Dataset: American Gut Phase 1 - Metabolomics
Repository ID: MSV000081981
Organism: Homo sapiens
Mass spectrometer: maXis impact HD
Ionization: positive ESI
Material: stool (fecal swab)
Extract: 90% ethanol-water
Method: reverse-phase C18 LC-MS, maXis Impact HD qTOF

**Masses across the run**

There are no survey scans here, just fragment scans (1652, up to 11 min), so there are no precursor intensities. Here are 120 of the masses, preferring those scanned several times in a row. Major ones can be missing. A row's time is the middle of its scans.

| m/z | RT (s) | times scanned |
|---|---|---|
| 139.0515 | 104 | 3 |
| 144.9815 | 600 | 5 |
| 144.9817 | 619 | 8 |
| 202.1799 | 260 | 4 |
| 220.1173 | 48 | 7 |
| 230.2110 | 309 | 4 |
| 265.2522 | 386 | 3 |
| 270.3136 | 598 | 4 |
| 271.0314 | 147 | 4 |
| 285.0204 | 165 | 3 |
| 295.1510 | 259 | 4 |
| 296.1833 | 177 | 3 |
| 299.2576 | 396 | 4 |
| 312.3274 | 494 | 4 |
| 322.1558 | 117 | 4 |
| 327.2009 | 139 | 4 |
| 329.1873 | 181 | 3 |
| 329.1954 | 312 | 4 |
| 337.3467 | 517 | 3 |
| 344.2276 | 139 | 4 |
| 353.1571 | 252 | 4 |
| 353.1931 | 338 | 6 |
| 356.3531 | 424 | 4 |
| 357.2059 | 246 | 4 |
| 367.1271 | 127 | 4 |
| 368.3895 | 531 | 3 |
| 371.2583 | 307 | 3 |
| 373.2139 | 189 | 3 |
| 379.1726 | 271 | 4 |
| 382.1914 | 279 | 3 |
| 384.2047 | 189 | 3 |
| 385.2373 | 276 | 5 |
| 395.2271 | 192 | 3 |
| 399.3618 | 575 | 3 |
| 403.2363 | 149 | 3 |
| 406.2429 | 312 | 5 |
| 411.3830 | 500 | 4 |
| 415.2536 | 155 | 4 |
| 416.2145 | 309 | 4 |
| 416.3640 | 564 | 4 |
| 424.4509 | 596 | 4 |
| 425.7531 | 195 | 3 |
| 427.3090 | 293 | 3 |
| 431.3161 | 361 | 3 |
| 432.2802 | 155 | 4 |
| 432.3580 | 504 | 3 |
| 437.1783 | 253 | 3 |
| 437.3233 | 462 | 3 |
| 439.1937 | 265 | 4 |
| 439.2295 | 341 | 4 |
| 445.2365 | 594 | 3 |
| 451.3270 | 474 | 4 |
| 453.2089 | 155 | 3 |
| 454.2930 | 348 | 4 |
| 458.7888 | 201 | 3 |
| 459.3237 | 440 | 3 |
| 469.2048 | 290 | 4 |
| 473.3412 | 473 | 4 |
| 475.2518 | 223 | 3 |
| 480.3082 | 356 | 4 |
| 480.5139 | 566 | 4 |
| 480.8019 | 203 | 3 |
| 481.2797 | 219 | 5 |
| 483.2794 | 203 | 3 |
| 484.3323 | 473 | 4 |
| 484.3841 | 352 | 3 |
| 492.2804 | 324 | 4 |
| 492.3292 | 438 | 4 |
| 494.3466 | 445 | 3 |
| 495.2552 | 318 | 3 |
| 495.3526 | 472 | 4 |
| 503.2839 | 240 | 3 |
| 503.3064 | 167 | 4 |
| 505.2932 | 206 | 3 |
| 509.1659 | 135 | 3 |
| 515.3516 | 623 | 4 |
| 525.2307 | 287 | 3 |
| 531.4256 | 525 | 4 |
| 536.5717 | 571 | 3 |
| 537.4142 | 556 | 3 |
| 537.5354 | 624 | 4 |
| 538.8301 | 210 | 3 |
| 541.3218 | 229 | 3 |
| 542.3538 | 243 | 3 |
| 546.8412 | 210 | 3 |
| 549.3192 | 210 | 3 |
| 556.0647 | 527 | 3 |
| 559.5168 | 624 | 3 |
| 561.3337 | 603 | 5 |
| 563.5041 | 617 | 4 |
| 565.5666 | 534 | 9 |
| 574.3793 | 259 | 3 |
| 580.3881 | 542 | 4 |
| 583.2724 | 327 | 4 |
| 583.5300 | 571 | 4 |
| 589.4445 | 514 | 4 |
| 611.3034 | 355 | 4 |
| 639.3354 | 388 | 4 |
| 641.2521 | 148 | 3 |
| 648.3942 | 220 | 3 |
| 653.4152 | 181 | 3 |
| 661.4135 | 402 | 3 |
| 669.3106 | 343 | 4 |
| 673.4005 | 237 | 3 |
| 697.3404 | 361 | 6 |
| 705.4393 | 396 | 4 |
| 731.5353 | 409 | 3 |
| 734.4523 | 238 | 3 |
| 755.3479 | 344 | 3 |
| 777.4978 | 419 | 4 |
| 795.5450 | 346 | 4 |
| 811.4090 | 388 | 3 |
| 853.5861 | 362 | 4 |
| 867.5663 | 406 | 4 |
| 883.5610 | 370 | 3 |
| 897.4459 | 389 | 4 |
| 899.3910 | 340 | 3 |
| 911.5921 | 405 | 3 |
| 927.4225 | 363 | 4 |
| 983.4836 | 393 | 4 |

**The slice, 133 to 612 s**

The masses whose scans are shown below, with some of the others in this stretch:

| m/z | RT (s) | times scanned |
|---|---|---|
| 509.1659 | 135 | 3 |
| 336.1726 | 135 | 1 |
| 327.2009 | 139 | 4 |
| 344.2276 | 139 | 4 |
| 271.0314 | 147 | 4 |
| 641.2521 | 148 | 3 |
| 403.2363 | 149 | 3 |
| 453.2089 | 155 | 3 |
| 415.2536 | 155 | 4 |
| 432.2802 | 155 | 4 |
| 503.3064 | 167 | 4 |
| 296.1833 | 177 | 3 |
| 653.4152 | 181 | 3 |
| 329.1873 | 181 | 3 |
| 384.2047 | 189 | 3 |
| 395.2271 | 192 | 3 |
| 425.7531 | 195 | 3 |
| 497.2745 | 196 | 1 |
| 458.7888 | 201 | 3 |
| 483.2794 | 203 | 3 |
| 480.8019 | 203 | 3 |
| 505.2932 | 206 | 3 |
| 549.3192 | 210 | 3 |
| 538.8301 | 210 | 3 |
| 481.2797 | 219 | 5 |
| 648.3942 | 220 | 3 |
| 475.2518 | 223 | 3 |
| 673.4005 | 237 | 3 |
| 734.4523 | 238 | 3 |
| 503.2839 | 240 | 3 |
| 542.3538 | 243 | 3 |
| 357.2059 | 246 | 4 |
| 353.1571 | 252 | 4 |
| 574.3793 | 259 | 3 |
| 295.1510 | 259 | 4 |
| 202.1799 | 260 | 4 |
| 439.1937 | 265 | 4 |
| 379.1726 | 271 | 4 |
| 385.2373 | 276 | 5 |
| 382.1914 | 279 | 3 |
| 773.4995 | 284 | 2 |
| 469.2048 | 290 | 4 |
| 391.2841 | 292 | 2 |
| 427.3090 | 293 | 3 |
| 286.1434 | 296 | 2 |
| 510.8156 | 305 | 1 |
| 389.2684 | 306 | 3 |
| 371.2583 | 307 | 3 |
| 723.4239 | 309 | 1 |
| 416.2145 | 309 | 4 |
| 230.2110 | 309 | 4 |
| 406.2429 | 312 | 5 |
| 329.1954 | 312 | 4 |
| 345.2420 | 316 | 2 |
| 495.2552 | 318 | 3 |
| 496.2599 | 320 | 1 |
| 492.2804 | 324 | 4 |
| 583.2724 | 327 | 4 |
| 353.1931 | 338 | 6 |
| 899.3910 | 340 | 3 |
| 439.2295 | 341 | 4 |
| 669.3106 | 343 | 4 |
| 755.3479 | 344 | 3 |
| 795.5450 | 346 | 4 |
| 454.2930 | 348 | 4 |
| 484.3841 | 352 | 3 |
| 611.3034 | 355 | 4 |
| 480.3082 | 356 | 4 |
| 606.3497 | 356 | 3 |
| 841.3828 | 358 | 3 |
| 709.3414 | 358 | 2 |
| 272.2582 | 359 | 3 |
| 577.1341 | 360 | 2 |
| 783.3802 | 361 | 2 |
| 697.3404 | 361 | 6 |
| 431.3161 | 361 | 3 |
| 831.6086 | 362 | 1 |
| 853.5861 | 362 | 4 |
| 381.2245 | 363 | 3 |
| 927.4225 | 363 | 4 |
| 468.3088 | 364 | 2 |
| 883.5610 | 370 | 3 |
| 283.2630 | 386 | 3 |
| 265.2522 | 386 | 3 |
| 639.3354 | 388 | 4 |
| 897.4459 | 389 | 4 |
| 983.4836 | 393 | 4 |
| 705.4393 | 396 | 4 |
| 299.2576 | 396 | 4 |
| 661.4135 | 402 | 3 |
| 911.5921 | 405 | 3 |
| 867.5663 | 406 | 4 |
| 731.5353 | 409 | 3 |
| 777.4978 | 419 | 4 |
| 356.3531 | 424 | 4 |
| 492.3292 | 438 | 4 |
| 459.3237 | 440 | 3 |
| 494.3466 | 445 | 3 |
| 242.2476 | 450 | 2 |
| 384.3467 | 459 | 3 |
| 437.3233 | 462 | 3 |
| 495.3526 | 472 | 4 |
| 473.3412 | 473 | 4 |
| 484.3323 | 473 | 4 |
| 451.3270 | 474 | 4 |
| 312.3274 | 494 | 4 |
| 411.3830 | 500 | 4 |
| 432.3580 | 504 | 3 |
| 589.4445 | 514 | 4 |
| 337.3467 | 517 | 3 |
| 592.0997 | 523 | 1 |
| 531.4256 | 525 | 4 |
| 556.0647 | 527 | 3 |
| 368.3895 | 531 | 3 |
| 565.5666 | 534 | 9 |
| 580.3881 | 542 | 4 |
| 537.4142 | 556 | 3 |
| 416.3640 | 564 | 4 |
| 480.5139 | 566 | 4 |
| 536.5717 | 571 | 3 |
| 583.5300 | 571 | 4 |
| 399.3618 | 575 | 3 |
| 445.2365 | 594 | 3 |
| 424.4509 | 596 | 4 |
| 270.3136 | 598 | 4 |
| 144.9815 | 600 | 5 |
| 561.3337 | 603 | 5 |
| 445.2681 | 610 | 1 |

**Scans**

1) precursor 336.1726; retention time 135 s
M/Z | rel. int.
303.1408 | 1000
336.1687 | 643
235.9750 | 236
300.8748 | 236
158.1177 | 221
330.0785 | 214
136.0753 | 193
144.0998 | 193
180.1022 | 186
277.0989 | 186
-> Mass differences fit C3H9N to 277.0989. Small ions: 158.1177 C8H16NO2+, 136.0753 C8H10NO+.

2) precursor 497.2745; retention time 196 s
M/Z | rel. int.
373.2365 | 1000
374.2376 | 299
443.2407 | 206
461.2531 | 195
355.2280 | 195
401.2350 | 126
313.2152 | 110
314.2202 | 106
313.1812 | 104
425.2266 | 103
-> Fragments: 461.2531 C26H37O7+, 443.2407 C26H35O6+, 373.2365 C23H33O4+, 313.2152 C21H29O2+. Ion formula probably C26H41O9+.
Structure candidates for C26H40O9 [M+H]+, most likely first:
  Penicillactone E, CCCCCCC1C=C(C2(C(=O)OC)CC(C(O)C(O)CCCC)CC23CC(O)OC3=O)C(=O)O1 (0.10)
  none of these (0.90)

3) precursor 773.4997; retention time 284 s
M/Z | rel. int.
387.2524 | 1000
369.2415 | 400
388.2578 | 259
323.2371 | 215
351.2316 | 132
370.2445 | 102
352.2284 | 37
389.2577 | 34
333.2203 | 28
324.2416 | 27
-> Assigned ions: 387.2524 C24H35O4+, 369.2415 C24H33O3+, 323.2371 C23H31O+. The ion is C48H69O8+. Class: Steroids and steroid derivatives.

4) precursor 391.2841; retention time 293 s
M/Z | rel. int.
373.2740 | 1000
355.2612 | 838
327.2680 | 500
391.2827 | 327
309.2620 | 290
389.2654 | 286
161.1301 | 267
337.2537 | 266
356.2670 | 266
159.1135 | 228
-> Assigned ions: 373.2740 C24H37O3+, 355.2612 C24H35O2+, 327.2680 C23H35O+. C24H39O4+; most likely C24H38O4 as [M+H]+. No structure assigned. Class: Steroids and steroid derivatives.
Structure candidates for C24H38O4 [M+H]+, most likely first:
  12-Ketolithocholic acid, CC(CCC(=O)O)C1CCC2C3CCC4CC(O)CCC4(C)C3CC(=O)C12C (0.20)
  3beta-Hydroxy-11-oxo-5beta-cholan-24-oic Acid, CC(CCC(=O)O)C1CCC2C3CCC4CC(O)CCC4(C)C3C(=O)CC12C (0.06)
  3a,7k-chenodeoxy-cholic-acid, CC(CCC(=O)O)C1CCC2C3C(=O)CC4CC(O)CCC4(C)C3CCC12C (0.06)
  7beta-Hydroxy-12-oxo-5beta-cholan-24-oic Acid, CC(CCC(=O)O)C1CCC2C3C(O)CC4CCCCC4(C)C3CC(=O)C12C (0.03)
  none of these (0.65)

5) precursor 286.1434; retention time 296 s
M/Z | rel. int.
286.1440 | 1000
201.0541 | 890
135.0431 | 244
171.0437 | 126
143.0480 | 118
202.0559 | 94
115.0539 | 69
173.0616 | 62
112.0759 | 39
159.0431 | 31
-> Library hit: Piperine; C17H19NO3; [M+H]+; O=C(C=CC=Cc1ccc2c(c1)OCO2)N1CCCCC1. Belongs to Alkaloids and derivatives.

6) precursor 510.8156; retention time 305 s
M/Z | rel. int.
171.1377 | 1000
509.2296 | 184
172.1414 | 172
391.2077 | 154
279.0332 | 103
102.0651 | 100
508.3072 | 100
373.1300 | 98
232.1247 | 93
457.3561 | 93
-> Small ions: 171.1377 C10H19O2+, 102.0651 C3H8N3O+.

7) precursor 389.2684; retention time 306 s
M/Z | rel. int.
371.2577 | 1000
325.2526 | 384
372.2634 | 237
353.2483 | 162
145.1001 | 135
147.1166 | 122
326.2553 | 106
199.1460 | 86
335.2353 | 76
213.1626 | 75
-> The ion is C24H37O4+. Class: Steroids and steroid derivatives.

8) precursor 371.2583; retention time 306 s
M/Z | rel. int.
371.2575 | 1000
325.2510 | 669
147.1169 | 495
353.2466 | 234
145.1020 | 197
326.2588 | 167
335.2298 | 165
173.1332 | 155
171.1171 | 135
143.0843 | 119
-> The ion is C24H35O3+. Class: Steroids and steroid derivatives. May be an in-source fragment.

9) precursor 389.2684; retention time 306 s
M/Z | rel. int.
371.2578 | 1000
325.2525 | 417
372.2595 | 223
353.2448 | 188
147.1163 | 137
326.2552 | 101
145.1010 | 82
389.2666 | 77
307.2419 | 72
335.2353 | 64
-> The ion is C24H37O4+. Class: Steroids and steroid derivatives.

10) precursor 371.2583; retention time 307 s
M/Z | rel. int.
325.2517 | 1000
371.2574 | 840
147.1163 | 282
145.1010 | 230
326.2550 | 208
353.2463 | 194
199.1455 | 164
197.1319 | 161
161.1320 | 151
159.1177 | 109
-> The ion is C24H35O3+. Class: Steroids and steroid derivatives. May be an in-source fragment.

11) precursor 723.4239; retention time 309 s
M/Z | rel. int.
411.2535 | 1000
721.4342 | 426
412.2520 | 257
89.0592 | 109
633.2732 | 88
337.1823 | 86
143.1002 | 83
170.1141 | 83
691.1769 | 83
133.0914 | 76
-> Small ions: 89.0592 C4H9O2+.

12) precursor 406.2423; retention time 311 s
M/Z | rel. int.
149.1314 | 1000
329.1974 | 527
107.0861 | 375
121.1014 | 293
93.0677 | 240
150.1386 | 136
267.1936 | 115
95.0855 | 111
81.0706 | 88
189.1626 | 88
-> Peaks explained: 149.1314 C11H17+, 121.1014 C9H13+, 107.0861 C8H11+. C19H36NO8+; most likely C19H32O8 as [M+NH4]+. No structure assigned. Class: Carboxylic acids and derivatives.

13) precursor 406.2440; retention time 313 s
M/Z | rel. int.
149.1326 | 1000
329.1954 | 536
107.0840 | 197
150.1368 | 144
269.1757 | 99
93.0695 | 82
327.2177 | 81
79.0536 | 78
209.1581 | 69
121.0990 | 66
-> C19H36NO8+; most likely C19H32O8 as [M+NH4]+. No structure assigned. Class: Carboxylic acids and derivatives.

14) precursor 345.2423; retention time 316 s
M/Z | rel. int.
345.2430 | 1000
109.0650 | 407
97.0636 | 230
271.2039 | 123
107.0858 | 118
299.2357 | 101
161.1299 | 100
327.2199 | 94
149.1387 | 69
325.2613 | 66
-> Assigned ions: 299.2357 C21H31O+, 271.2039 C19H27O+, 109.0650 C7H9O+, 107.0858 C8H11+, 97.0636 C6H9O+. The ion is C22H33O3+. Class: Steroids and steroid derivatives.
Structure candidates for C22H32O3 [M+H]+, most likely first:
  Testosterone propionate, CCC(=O)OC1CCC2C3CCC4=CC(=O)CCC4(C)C3CCC12C (0.31)
  3-oxo-23,24-bisnor-4-cholenoate, CC(C(=O)O)C1CCC2C3CCC4=CC(=O)CCC4(C)C3CCC12C (0.11)
  CC12CCC(=O)C=C1CCC1(C)C2CCC2(C)C(C(=O)CO)CCC21 (0.05)
  CCOC(=O)C1CCC2C3CCC4=CC(=O)CCC4(C)C3CCC12C (0.03)
  none of these (0.50)

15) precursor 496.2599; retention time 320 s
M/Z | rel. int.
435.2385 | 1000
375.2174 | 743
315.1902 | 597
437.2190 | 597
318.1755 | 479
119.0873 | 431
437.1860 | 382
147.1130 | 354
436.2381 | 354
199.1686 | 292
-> Ion formula probably C24H40NaO9+. What was isolated is the M+1 isotope of that ion.

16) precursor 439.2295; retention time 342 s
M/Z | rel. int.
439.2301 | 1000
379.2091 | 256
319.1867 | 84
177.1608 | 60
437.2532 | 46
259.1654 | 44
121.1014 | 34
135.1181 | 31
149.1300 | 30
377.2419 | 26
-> Assigned product ions: 319.1867 C17H28NaO4+, 259.1654 C15H24NaO2+, 121.1014 C9H13+. C21H36NaO8+; most likely C21H36O8 as [M+Na]+. No structure assigned. Class: Carboxylic acids and derivatives.

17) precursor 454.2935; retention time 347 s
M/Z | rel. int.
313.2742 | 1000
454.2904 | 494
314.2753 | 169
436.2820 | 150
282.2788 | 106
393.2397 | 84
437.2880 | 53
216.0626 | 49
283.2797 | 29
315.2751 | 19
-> lysophosphatidylethanolamine; LPE 16:0; C21H44NO7P; [M+H]+.

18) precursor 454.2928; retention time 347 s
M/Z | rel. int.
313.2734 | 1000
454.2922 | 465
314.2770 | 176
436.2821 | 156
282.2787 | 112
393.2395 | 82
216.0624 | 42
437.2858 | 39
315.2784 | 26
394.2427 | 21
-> Assigned ions: 436.2821 C21H43NO6P+, 313.2734 C19H37O3+. Level 3: LPE 16:0 | C21H44NO7P | [M+H]+.

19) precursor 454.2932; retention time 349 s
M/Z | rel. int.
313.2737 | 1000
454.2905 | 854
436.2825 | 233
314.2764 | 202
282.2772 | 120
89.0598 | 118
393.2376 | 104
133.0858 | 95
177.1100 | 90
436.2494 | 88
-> Level 3: LPE 16:0 | C21H44NO7P | [M+H]+.

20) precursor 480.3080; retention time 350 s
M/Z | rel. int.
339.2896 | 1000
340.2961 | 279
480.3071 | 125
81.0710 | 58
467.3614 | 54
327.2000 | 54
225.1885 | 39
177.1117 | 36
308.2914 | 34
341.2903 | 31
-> Fragments are those of a lysophosphatidylethanolamine. Mass fits LPE 18:1, C23H46NO7P, as [M+H]+.

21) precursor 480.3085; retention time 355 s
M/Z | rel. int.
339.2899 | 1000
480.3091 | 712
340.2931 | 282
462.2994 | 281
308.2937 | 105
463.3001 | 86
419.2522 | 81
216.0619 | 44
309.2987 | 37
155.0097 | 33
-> LPE 18:1, C23H46NO7P, [M+H]+; lysophosphatidylethanolamine by its class-specific fragments.

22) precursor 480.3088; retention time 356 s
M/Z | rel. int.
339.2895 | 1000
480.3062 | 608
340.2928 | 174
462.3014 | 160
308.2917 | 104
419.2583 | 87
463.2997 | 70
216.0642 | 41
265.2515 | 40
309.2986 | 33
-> [M+H]+ of LPE 18:1, C23H46NO7P (rule-based lipid annotation).

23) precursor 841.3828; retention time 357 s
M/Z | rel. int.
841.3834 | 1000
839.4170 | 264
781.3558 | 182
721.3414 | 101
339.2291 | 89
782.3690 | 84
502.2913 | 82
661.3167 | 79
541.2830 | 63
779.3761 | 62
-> Ion formula probably C39H62NaO18+. Another ion of the same compound would help confirm this.

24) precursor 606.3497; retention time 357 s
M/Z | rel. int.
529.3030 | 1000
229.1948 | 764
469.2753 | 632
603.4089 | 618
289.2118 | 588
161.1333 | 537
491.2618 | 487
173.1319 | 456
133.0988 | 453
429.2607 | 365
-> Ion formula probably C29H52NO12+. A better scan would help confirm this.

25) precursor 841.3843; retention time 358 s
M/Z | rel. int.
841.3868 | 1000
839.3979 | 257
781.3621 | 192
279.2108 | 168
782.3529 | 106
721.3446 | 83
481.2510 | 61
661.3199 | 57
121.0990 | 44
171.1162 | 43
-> Mass differences fit C2H4O2 to 781.3621, C6H12O6 to 661.3199. Small ions: 171.1162 C13H15+.

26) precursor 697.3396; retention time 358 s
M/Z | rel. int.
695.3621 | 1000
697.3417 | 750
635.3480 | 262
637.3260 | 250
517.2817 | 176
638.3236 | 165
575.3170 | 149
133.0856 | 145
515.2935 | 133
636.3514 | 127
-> Ion formula probably C33H54NaO14+. A better scan would help confirm this.

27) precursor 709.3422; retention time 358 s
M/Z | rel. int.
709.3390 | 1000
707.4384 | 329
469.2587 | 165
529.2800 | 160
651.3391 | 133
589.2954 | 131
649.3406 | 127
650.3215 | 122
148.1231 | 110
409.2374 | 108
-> Ion formula probably C34H54NaO14+. A better scan would help confirm this.

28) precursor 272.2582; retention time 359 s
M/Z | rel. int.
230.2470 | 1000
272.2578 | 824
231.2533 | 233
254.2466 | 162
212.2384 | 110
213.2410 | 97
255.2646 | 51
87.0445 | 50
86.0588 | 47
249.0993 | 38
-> C16H34NO2+; most likely C16H33NO2 as [M+H]+. No structure assigned. A better scan would help confirm this.
Structure candidates for C16H33NO2 [M+H]+, most likely first:
  N-dodecyl-N-(2-hydroxyethyl)acetamide, CCCCCCCCCCCCN(CCO)C(C)=O (0.44)
  CC(=O)NCCCCCCCCCCCCCCO (in silico) (0.03)
  none of these (0.53)

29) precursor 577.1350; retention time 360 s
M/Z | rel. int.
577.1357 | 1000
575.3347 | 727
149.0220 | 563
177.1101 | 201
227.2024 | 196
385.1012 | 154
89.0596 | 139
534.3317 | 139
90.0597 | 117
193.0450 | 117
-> Fragment formulas: 149.0220 C8H5O3+, 89.0596 C4H9O2+. Ion formula probably C30H25O12+. Some main peaks are unassigned, so the spectrum may be mixed.

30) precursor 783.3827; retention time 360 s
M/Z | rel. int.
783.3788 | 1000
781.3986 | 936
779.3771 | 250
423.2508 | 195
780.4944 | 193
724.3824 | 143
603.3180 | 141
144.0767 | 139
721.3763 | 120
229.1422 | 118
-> Mass differences fit C6H12O6 to 603.3180.

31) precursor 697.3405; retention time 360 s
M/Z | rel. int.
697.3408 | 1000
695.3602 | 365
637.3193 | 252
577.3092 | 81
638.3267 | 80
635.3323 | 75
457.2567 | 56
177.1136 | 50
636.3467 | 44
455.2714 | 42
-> Ion formula probably C33H54NaO14+. A better scan would help confirm this.

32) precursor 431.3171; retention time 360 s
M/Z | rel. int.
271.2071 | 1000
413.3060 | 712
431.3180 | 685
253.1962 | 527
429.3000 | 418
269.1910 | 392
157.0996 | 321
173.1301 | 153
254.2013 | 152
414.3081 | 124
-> Mass differences fit H2O to 413.3060.

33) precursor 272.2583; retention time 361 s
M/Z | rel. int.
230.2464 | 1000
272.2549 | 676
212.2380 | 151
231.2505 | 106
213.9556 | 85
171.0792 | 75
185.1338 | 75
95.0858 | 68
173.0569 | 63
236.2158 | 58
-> Tentative formulas, best first: C16H34NO2+ 0.72. Top candidate: [M+H]+ of C16H33NO2. Under C16H34NO2+: assigned ions: 230.2464 C14H32NO+, 95.0858 C7H11+. Mass differences fit C2H2O to 230.2464.

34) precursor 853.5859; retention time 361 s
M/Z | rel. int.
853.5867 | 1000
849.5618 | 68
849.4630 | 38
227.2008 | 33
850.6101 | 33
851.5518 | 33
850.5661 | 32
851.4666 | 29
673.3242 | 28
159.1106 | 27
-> Ion formula probably C42H86NaO15+. Another ion of the same compound would help confirm this.

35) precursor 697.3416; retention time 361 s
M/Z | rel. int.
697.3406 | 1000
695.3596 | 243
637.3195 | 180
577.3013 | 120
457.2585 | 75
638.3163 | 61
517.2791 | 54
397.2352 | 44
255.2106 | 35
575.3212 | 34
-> Ion formula probably C33H54NaO14+. A better scan would help confirm this.

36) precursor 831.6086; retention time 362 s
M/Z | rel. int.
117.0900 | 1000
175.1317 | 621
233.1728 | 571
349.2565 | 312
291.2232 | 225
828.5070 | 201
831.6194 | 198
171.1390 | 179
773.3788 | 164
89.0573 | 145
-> [M+H]+ of C42H86O15; best candidate, uncertain: CC(O)COC(C)COC(C)COC(C)COC(C)COC(C)COC(C)COC(C)COC(C)COC(C)COC(C)COC(C)COC(C)COC(C)CO. Class: Organooxygen compounds. A better scan would help confirm this.
Structure candidates for C42H86O15 [M+H]+, most likely first:
  CC(O)COC(C)COC(C)COC(C)COC(C)COC(C)COC(C)COC(C)COC(C)COC(C)COC(C)COC(C)COC(C)COC(C)CO (0.69)
  none of these (0.31)

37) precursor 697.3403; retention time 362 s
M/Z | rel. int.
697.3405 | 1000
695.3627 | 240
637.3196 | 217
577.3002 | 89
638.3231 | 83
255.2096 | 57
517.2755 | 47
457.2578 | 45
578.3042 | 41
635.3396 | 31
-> Ion formula probably C33H54NaO14+. A better scan would help confirm this.

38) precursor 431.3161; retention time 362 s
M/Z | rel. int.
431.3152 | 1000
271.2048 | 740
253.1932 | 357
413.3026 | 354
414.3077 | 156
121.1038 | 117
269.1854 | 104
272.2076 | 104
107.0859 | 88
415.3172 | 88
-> Assigned ions: 413.3026 C27H41O3+, 271.2048 C19H27O+, 253.1932 C19H25+, 107.0859 C8H11+. The ion is C27H43O4+.

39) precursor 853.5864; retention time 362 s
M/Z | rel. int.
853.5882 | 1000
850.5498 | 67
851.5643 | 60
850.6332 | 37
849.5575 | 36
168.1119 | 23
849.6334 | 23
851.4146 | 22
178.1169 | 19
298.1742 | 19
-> Comes out with scan 36, and together they fit one molecule, C42H86O15, as [M+H]+ there and [M+Na]+ here. The ion is then C42H86NaO15+.

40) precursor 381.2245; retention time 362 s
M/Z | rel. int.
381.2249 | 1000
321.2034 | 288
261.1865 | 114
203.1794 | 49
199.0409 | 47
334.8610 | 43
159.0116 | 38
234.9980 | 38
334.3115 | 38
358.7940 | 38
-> Ion formula probably C19H34NaO6+. A better scan would help confirm this.

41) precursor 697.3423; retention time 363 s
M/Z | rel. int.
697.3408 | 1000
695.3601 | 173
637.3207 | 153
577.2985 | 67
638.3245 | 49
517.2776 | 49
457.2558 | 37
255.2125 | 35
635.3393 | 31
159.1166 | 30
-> Ion formula probably C33H54NaO14+. A better scan would help confirm this.

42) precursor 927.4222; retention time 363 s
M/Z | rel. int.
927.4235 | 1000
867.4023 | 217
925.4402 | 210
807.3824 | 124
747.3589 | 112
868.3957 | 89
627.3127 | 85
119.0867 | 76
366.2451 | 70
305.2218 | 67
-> Mass differences fit C6H12O6 to 747.3589.

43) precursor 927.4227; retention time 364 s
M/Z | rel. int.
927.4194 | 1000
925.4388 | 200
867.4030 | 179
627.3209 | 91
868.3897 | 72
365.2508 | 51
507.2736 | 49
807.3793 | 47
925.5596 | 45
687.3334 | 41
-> Ion formula probably C43H68NaO20+. A better scan would help confirm this.

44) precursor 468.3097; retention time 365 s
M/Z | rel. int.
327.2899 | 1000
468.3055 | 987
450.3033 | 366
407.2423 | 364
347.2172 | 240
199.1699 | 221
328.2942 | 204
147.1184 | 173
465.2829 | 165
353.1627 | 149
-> Lipid: LPE 17:0 (C22H46NO7P, [M+H]+).

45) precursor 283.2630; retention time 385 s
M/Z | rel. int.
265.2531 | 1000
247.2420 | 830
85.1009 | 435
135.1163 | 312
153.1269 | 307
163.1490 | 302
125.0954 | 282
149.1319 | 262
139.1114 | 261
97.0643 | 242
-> The ion is C18H35O2+.

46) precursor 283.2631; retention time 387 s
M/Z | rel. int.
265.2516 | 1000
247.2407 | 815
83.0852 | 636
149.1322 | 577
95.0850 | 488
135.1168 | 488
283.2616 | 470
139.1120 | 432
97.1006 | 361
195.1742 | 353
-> Fragments: 265.2516 C18H33O+, 247.2407 C18H31+, 149.1322 C11H17+, 135.1168 C10H15+, 95.0850 C7H11+, 83.0852 C6H11+. The ion is C18H35O2+.

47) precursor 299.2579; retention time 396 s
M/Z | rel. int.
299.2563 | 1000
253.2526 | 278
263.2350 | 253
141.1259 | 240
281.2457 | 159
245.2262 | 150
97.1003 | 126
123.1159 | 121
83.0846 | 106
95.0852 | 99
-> Assigned ions: 263.2350 C18H31O+, 253.2526 C17H33O+, 141.1259 C9H17O+. The ion is C18H35O3+.

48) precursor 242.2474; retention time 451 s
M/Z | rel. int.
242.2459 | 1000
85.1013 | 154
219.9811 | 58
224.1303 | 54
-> The ion is C15H32NO+.

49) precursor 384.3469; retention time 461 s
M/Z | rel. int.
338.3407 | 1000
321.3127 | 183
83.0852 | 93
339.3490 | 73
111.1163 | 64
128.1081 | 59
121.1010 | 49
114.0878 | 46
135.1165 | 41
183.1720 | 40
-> The ion is C23H46NO3+.

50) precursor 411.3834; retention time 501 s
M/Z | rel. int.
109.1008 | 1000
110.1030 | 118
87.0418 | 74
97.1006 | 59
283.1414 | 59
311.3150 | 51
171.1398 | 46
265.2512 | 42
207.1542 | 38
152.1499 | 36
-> The ion is C26H51O3+.
Structure candidates for C26H50O3 [M+H]+, most likely first:
  4-(oxolan-2-yl)butan-2-yl octadecanoate, CCCCCCCCCCCCCCCCCC(=O)OC(C)CCC1CCCO1 (0.12)
  octyl (Z,12R)-12-hydroxyoctadec-9-enoate, CCCCCCCCOC(=O)CCCCCCCC=CCC(O)CCCCCC (0.04)
  none of these (0.84)

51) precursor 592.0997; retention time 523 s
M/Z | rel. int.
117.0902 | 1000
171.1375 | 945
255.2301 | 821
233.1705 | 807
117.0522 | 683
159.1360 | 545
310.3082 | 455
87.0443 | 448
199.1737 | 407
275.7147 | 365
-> Small ions: 87.0443 C4H7O2+.

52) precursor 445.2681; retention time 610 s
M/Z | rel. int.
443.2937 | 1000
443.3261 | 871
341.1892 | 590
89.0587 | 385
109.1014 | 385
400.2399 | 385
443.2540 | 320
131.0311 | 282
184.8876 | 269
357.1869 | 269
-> Small ions: 109.1014 C8H13+, 89.0587 C4H9O2+.

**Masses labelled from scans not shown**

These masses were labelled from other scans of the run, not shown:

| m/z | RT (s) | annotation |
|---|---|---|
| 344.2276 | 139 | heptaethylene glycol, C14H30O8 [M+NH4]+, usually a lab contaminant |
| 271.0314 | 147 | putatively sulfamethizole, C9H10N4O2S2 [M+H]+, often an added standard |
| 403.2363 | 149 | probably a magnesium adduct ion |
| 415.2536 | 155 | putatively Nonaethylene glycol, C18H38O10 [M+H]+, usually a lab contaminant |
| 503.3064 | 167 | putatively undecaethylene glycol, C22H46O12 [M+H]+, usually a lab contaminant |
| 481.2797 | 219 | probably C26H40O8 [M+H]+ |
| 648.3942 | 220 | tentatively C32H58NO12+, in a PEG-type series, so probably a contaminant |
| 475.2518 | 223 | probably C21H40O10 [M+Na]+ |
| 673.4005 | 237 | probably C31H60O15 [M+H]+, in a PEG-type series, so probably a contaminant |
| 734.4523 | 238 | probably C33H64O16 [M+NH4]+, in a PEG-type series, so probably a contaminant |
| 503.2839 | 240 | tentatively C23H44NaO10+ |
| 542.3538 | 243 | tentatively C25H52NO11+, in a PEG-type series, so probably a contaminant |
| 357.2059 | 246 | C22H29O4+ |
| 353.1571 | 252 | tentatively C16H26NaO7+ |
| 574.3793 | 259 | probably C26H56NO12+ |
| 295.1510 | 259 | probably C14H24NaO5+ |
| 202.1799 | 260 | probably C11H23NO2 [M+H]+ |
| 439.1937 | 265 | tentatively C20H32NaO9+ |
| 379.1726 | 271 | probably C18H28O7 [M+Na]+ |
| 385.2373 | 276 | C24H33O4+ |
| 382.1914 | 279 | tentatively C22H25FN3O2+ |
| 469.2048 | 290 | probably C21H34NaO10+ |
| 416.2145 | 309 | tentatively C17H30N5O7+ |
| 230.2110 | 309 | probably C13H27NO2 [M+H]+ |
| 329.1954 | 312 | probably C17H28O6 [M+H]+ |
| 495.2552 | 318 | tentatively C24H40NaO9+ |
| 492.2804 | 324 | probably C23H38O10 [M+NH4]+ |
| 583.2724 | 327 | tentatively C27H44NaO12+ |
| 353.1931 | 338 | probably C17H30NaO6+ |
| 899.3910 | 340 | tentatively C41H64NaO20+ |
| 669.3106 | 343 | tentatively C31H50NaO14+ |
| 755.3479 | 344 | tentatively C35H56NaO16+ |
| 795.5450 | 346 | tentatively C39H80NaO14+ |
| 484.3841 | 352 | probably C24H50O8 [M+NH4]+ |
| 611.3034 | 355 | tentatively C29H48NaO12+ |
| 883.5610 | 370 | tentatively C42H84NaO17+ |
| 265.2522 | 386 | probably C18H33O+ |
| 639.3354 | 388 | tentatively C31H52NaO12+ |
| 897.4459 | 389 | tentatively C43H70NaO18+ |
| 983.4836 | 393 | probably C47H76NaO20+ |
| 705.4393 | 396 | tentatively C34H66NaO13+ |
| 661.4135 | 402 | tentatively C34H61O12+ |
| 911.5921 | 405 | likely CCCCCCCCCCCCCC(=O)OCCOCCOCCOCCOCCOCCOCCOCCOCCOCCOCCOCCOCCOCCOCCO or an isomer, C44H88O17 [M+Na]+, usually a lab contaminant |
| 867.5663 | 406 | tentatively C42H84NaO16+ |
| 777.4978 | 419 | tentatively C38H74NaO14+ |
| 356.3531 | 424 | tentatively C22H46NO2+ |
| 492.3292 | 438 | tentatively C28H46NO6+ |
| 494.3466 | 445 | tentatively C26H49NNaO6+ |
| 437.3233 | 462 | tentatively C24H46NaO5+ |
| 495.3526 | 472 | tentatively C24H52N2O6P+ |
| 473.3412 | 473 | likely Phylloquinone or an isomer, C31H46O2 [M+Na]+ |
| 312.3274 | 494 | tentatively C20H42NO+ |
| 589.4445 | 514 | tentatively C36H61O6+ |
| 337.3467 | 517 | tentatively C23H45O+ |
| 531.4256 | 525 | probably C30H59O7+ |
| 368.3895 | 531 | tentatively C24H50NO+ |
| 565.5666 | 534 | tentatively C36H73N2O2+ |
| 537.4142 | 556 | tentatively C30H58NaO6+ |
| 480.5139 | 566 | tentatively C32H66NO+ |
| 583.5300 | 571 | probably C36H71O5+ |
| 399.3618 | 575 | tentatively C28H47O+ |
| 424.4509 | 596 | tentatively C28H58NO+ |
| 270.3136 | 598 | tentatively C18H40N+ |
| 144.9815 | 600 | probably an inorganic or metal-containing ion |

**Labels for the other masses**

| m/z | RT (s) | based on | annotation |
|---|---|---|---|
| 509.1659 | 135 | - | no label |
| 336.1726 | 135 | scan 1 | no label |
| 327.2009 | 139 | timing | probably [M+H]+ of the molecule that gives 344.2276 (heptaethylene glycol), usually a lab contaminant |
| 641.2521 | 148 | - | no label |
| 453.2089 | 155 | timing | probably [M+K]+ of the molecule that gives 415.2536 (putatively Nonaethylene glycol), usually a lab contaminant |
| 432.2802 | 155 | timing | probably [M+NH4]+ of the molecule that gives 415.2536 (putatively Nonaethylene glycol), usually a lab contaminant |
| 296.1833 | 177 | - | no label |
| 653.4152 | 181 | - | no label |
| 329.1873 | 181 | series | probably an ethoxylated polymer, one of a series 44.026 Da apart in neutral mass |
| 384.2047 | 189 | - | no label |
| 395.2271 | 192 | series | probably an ethoxylated polymer, one of a series 44.026 Da apart in neutral mass |
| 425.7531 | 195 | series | probably an ethoxylated polymer, one of a series 44.026 Da apart in neutral mass |
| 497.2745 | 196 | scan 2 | tentatively C26H41O9+ |
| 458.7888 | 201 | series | probably an ethoxylated polymer, one of a series 44.026 Da apart in neutral mass |
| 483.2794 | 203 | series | probably an ethoxylated polymer, one of a series 44.026 Da apart in neutral mass |
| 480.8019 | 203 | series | probably an ethoxylated polymer, one of a series 44.026 Da apart in neutral mass |
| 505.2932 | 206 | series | probably an ethoxylated polymer, one of a series 44.026 Da apart in neutral mass |
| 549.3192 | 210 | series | probably an ethoxylated polymer, one of a series 44.026 Da apart in neutral mass |
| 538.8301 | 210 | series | probably an ethoxylated polymer, one of a series 44.026 Da apart in neutral mass |
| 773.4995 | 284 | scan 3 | C48H69O8+ |
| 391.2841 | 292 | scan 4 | probably C24H38O4 [M+H]+ |
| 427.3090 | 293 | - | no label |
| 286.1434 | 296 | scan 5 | putatively Piperine, C17H19NO3 [M+H]+ |
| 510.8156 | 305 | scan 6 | no label |
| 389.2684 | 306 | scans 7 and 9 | C24H37O4+ |
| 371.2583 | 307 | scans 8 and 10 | C24H35O3+ |
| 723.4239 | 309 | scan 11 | no label |
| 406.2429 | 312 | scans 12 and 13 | probably C19H32O8 [M+NH4]+ |
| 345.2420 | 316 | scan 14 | C22H33O3+ |
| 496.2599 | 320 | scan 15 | perhaps an isotope peak of C24H40NaO9+ |
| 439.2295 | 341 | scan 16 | probably C21H36O8 [M+Na]+ |
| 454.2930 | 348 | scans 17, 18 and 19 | LPE 16:0, C21H44NO7P [M+H]+ |
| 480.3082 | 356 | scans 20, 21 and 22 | LPE 18:1, C23H46NO7P [M+H]+ |
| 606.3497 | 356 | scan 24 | tentatively C29H52NO12+ |
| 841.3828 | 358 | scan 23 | tentatively C39H62NaO18+ |
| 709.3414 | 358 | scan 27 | tentatively C34H54NaO14+ |
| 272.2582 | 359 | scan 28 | probably C16H33NO2 [M+H]+ |
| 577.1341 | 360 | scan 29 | tentatively C30H25O12+ (the spectrum may be mixed) |
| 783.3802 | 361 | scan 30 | no label |
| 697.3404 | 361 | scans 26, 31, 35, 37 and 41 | tentatively C33H54NaO14+ |
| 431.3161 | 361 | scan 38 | C27H43O4+ |
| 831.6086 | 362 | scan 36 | tentatively CC(O)COC(C)COC(C)COC(C)COC(C)COC(C)COC(C)COC(C)COC(C)COC(C)COC(C)COC(C)COC(C)COC(C)CO, C42H86O15 [M+H]+, usually a lab contaminant |
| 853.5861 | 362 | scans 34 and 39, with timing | probably [M+Na]+ of the molecule that gives 831.6086 (C42H86O15), usually a lab contaminant |
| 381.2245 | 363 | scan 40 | tentatively C19H34NaO6+ |
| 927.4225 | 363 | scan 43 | tentatively C43H68NaO20+ |
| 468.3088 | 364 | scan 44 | LPE 17:0, C22H46NO7P [M+H]+ |
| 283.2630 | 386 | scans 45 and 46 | C18H35O2+ |
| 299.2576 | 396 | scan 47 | C18H35O3+ |
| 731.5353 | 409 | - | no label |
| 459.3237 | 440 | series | probably an ethoxylated polymer, one of a series 44.026 Da apart in neutral mass |
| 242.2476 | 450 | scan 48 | C15H32NO+ |
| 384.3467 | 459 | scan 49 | C23H46NO3+ |
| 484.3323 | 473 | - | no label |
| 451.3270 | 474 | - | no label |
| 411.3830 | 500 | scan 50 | C26H51O3+ |
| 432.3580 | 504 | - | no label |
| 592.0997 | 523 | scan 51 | no label |
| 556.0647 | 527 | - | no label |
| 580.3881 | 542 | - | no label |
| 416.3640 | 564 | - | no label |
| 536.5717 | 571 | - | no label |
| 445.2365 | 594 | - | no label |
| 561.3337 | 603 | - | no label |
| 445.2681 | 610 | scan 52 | no label |

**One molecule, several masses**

- At 139 s, 2 masses probably come from one molecule, heptaethylene glycol (C14H30O8), usually a lab contaminant: 344.2276 [M+NH4]+ and 327.2009 [M+H]+.
- At 155 s, 3 masses probably come from one molecule, putatively Nonaethylene glycol (C18H38O10), usually a lab contaminant: 415.2536 [M+H]+, 432.2802 [M+NH4]+ and 453.2089 [M+K]+.
- At 362 s, 2 masses probably come from one molecule, tentatively CC(O)COC(C)COC(C)COC(C)COC(C)COC(C)COC(C)COC(C)COC(C)COC(C)COC(C)COC(C)COC(C)COC(C)CO (C42H86O15), usually a lab contaminant: 831.6086 [M+H]+ and 853.5861 [M+Na]+.